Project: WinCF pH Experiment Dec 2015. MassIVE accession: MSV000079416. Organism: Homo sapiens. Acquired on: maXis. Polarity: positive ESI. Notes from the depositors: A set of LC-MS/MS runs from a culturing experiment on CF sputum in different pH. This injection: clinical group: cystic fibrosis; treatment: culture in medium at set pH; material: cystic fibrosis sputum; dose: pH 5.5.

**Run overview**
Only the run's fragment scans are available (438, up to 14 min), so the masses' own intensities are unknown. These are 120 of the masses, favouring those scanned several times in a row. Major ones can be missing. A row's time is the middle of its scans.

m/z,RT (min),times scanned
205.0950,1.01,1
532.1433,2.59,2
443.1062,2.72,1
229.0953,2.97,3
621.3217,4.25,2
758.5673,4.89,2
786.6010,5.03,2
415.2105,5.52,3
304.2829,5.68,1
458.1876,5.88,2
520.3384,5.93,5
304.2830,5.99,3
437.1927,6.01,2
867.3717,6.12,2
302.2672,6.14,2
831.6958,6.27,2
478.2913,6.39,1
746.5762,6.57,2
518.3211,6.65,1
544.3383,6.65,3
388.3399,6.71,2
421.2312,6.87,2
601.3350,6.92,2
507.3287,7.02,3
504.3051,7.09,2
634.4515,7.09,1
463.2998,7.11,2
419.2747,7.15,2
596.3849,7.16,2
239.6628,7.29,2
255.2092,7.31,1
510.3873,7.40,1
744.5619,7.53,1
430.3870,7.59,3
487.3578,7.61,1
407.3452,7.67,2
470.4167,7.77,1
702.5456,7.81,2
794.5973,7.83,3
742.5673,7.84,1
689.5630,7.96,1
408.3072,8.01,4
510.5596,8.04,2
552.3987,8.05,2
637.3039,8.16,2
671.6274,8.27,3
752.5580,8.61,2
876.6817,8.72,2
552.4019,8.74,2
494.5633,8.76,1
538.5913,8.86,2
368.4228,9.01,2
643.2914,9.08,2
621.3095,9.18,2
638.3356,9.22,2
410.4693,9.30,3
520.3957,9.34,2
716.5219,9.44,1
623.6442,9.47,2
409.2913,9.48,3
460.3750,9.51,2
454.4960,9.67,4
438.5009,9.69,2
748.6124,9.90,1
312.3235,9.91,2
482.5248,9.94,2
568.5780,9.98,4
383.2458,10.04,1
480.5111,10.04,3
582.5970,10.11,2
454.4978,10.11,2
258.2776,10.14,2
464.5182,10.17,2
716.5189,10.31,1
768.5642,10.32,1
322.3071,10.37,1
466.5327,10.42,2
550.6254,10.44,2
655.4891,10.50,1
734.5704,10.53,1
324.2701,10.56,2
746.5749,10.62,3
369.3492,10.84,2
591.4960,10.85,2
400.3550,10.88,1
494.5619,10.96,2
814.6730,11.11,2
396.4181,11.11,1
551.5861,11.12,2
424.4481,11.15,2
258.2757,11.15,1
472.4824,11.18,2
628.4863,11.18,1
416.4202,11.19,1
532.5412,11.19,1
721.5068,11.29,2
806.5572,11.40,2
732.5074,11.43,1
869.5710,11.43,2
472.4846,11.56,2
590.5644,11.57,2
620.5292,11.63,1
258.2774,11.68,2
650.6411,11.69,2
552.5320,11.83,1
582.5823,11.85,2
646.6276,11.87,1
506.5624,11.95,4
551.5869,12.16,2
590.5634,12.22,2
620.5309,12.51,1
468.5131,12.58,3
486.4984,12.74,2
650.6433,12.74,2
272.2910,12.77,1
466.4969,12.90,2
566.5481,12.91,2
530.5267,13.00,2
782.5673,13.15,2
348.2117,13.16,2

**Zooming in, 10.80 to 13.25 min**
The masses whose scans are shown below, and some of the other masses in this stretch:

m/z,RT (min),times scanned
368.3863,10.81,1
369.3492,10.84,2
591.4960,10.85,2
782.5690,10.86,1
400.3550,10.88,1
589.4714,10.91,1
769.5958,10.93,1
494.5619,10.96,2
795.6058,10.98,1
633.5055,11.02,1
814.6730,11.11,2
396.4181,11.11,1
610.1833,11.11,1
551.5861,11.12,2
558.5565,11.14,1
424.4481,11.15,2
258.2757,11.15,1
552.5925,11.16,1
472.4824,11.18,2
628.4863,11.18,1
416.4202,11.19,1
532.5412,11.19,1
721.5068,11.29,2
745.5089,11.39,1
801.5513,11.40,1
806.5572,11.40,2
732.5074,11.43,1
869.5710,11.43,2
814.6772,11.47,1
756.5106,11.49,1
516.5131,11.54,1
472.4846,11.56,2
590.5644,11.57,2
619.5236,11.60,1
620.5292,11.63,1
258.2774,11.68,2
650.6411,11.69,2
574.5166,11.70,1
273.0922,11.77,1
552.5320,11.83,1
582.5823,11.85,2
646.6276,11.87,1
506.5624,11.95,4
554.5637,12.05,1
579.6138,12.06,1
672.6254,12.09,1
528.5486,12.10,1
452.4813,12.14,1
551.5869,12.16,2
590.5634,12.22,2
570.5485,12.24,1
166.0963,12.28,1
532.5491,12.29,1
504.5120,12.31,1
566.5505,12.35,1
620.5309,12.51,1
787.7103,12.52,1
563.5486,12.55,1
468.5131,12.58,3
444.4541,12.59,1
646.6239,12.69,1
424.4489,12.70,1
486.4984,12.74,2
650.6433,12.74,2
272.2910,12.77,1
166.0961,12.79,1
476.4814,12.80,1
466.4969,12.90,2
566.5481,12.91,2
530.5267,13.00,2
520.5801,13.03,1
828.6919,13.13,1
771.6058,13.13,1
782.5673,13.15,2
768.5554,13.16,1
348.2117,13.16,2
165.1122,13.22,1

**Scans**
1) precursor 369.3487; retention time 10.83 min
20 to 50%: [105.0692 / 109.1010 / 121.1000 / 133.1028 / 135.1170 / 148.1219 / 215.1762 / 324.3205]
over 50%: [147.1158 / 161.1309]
Composition C27H45+; not identified further.

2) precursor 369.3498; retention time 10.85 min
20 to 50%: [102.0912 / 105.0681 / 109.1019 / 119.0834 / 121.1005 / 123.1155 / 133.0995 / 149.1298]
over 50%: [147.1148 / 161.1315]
Composition C27H45+; not identified further. This scan alone may not settle the call. Some main peaks are unassigned, so the spectrum may be mixed.

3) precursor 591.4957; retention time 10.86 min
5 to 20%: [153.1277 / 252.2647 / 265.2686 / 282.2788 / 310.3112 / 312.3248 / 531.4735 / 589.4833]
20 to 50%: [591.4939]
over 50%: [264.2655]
Mass differences fit C2H4O2 to 531.4735. Fragments with one fitting formula: 153.1277 C10H17O+.

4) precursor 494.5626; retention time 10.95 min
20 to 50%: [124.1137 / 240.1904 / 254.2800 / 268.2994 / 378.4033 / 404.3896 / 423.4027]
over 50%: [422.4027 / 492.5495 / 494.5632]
Ion formula probably C34H72N+. Some main peaks are unassigned, so the spectrum may be mixed.

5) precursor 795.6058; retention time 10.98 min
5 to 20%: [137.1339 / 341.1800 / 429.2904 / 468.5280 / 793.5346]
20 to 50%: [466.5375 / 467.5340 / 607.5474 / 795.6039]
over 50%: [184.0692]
Unknown.

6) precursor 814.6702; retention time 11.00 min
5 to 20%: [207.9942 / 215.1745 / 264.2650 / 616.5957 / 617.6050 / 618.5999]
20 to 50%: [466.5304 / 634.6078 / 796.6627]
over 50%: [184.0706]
Mass differences fit H2O to 796.6627, C6H12O6 to 634.6078.

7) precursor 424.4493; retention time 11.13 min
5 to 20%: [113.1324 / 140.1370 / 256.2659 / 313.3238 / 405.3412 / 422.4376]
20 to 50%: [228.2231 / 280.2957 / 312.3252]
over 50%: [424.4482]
Ion formula probably C28H58NO+. This scan alone may not settle the call.

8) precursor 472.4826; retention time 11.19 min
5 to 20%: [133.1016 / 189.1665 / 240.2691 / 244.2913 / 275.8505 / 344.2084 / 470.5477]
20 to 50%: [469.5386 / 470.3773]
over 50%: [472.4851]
Fragments with one fitting formula: 133.1016 C10H13+.

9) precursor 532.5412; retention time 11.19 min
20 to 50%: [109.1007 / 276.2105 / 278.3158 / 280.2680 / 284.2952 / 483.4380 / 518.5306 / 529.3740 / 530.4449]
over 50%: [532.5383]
Ion formula probably C34H71NNaO+. Another ion of the same compound would help confirm this. Some main peaks are unassigned, so the spectrum may be mixed.

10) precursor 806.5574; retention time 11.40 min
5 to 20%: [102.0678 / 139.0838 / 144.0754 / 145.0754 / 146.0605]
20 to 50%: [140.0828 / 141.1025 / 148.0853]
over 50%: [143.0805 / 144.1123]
Fragments with one fitting formula: 145.0754 C9H9N2+, 144.0754 C5H10N3O2+, 143.0805 C6H11N2O2+, 141.1025 C7H13N2O+.

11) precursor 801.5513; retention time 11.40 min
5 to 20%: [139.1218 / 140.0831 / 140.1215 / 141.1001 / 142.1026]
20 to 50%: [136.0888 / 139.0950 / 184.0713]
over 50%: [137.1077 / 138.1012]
Fragments with one fitting formula: 137.1077 C8H13N2+.

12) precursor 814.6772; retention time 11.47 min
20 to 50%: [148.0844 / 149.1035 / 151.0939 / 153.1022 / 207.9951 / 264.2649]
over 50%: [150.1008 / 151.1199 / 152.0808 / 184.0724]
Fragments with one fitting formula: 153.1022 C8H13N2O+, 152.0808 C7H10N3O+.

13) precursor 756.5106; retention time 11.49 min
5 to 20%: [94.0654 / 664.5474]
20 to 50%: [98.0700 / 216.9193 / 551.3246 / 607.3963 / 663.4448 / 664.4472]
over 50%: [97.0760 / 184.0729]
A weak lead: PS O-35:4, C41H74NO9P, [M+H]+.

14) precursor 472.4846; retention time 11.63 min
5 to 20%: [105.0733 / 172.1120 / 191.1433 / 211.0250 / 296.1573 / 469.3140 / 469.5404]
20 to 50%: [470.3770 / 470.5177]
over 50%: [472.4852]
Fragments with one fitting formula: 172.1120 C12H14N+.

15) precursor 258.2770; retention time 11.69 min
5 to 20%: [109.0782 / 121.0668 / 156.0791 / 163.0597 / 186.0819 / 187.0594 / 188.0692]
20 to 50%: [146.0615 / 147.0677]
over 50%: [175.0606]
Ion formula probably C16H36NO+. This scan alone may not settle the call. Some main peaks are unassigned, so the spectrum may be mixed.

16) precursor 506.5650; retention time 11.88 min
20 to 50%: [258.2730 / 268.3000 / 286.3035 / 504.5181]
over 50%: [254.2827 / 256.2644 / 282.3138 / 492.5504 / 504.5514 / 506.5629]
Ion formula probably C35H72N+. This scan alone may not settle the call. Some main peaks are unassigned, so the spectrum may be mixed.

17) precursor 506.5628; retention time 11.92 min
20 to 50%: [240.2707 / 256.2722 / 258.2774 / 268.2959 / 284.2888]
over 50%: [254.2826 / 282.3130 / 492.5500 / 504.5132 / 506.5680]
Ion formula probably C35H72N+. Some main peaks are unassigned, so the spectrum may be mixed.

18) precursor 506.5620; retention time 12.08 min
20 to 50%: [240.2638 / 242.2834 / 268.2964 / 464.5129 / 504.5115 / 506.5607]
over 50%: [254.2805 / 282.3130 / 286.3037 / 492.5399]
Ion formula probably C35H72N+. Some main peaks are unassigned, so the spectrum may be mixed.

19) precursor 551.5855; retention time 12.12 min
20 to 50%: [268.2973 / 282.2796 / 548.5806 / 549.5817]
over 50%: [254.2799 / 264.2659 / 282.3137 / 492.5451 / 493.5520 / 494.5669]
Formula candidates: C36H75N2O+, score 0.44.

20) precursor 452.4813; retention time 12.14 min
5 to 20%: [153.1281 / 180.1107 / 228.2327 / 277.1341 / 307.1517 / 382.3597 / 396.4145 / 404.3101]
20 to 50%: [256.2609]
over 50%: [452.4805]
Ion formula probably C30H62NO+. This scan alone may not settle the call.

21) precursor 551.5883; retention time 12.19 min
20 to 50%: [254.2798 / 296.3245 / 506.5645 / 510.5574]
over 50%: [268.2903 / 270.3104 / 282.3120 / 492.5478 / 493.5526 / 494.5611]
Unassigned.

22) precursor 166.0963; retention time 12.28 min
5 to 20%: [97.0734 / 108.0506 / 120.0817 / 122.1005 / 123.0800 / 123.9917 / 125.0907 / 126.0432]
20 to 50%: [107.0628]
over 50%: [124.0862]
Ion C8H12N3O+, likely [M+H]+ of C8H11N3O; structure open. This scan alone may not settle the call.
Annotated peaks:
  m/z 124.0862 C6H10N3+ (loss of C2H2O)

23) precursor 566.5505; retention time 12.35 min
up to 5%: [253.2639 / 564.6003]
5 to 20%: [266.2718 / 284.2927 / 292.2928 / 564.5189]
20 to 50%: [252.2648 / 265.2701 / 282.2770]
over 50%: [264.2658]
[M+H]+ of Cer 18:1;O2/18:0, C36H71NO3 (rule-based lipid annotation).
Annotated peaks:
  m/z 284.2927 C18H38NO+
  m/z 282.2770 C18H36NO+
  m/z 264.2658 C18H34N+

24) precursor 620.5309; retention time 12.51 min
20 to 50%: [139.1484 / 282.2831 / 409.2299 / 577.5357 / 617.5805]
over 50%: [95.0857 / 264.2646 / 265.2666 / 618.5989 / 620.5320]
Ion formula probably C39H71O5+. The selected precursor is its M+1 isotope peak.

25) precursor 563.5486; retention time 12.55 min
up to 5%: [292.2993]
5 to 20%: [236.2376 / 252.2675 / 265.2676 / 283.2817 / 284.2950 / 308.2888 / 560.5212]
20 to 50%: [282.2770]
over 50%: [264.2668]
Composition C36H71N2O2+; not identified further.
Annotated peaks:
  m/z 292.2993 C20H38N+
  m/z 284.2950 C18H38NO+
  m/z 282.2770 C18H36NO+
  m/z 264.2668 C18H34N+
  m/z 252.2675 C17H34N+
  m/z 236.2376 C16H30N+

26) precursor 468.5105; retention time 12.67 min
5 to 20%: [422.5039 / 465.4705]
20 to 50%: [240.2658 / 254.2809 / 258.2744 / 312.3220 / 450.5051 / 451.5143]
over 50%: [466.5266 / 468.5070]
Mass differences fit CH2O2 to 422.5039.

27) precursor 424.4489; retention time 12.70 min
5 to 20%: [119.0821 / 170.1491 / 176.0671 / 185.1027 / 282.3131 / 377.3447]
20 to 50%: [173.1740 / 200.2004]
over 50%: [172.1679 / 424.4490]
Ion formula probably C28H58NO+. Some main peaks are unassigned, so the spectrum may be mixed.

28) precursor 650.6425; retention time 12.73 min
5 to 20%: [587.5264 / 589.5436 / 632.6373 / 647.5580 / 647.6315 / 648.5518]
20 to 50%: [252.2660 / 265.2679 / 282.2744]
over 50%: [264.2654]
Ion formula probably C42H84NO3+. This scan alone may not settle the call. Some main peaks are unassigned, so the spectrum may be mixed.

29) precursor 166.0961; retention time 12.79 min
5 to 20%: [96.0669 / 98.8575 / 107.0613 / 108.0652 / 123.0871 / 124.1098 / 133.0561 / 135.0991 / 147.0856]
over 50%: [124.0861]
Ion C8H12N3O+, likely [M+H]+ of C8H11N3O; structure open. This scan alone may not settle the call.
Annotated peaks:
  m/z 124.0861 C6H10N3+ (loss of C2H2O)

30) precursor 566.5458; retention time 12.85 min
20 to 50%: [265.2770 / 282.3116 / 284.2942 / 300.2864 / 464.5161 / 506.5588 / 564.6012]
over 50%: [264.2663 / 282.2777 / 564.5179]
Level 3: Cer 18:1;O2/18:0 | C36H71NO3 | [M+H]+. Double-bond positions are not determined.
Annotated peaks:
  m/z 464.5161 C32H66N+ (loss of C4H6O3)
  m/z 300.2864 C18H38NO2+
  m/z 284.2942 C18H38NO+
  m/z 282.2777 C18H36NO+
  m/z 264.2663 C18H34N+

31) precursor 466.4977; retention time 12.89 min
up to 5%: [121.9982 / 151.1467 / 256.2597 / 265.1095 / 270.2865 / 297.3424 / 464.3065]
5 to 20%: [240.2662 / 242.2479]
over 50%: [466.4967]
Ion formula probably C31H64NO+. This scan alone may not settle the call.

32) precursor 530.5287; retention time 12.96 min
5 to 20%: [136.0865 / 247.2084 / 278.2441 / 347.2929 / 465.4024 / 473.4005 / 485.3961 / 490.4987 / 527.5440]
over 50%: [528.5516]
Ion formula probably C36H68NO+. This scan alone may not settle the call. Some main peaks are unassigned, so the spectrum may be mixed.

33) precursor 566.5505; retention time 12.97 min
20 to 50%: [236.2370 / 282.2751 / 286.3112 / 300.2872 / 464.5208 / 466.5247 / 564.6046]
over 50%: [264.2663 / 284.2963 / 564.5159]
Ion formula probably C36H72NO3+. This scan alone may not settle the call. Some main peaks are unassigned, so the spectrum may be mixed.

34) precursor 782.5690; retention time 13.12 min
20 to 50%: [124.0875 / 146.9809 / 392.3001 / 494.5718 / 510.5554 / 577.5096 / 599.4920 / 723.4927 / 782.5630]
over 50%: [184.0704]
Ion formula probably C44H81NO8P+. This scan alone may not settle the call.

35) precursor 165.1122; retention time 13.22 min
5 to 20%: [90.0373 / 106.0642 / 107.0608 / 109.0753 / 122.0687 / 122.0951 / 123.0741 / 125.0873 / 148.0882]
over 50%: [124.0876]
Composition C8H13N4+; not identified further.
Annotated peaks:
  m/z 124.0876 C6H10N3+ (loss of C2H3N)
  m/z 109.0753 C6H9N2+ (loss of C2H4N2)
  m/z 107.0608 C6H7N2+ (loss of C2H6N2)
  m/z 106.0642 C7H8N+ (loss of CH5N3)

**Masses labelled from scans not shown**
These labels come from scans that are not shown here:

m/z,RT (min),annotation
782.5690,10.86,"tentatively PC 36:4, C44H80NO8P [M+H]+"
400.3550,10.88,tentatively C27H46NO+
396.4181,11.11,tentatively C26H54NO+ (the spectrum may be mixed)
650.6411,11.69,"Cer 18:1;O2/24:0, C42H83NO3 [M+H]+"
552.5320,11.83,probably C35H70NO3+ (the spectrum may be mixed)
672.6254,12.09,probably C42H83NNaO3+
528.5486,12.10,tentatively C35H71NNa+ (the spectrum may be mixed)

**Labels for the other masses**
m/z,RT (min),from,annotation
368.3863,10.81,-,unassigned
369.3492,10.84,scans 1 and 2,probably C27H45+
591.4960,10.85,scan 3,unassigned
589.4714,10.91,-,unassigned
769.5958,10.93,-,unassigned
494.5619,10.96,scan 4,tentatively C34H72N+ (the spectrum may be mixed)
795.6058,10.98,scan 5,unassigned
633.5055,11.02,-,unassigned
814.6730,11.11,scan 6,unassigned
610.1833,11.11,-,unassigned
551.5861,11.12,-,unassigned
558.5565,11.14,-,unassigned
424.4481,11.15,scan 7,tentatively C28H58NO+
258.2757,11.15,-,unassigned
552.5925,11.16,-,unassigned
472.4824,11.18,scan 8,unassigned
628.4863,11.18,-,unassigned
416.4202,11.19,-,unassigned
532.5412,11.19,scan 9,tentatively C34H71NNaO+ (the spectrum may be mixed)
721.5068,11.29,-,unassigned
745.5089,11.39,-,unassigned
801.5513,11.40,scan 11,unassigned
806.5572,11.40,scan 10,unassigned
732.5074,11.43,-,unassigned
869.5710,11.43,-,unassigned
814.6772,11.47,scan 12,unassigned
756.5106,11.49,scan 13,"tentatively PS O-35:4, C41H74NO9P [M+H]+"
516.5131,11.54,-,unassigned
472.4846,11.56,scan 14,unassigned
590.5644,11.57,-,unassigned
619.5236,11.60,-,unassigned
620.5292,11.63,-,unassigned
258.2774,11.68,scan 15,tentatively C16H36NO+ (the spectrum may be mixed)
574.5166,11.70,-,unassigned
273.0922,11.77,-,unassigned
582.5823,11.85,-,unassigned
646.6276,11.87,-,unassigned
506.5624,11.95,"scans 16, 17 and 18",tentatively C35H72N+ (the spectrum may be mixed)
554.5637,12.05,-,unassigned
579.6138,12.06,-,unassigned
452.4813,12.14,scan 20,tentatively C30H62NO+
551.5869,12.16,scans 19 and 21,unassigned
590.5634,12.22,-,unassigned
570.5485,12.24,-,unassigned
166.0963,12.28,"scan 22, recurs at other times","probably C8H11N3O [M+H]+ (perhaps background, or a peak's tail)"
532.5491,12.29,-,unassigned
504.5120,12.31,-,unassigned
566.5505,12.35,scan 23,"Cer 18:1;O2/18:0, C36H71NO3 [M+H]+"
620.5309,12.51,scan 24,perhaps an isotope peak of C39H71O5+
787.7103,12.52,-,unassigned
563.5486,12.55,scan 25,C36H71N2O2+
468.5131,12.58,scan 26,unassigned
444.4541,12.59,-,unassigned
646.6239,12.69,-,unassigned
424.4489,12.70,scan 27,tentatively C28H58NO+ (the spectrum may be mixed)
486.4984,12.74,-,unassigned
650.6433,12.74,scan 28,tentatively C42H84NO3+ (the spectrum may be mixed)
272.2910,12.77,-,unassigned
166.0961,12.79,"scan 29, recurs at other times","probably C8H11N3O [M+H]+ (perhaps background, or a peak's tail)"
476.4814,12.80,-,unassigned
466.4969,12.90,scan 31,tentatively C31H64NO+
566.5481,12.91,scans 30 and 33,"Cer 18:1;O2/18:0, C36H71NO3 [M+H]+"
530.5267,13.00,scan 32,tentatively C36H68NO+ (the spectrum may be mixed)
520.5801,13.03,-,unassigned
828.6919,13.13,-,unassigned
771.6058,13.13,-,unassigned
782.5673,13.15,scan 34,tentatively C44H81NO8P+
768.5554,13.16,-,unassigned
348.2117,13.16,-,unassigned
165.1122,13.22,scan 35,C8H13N4+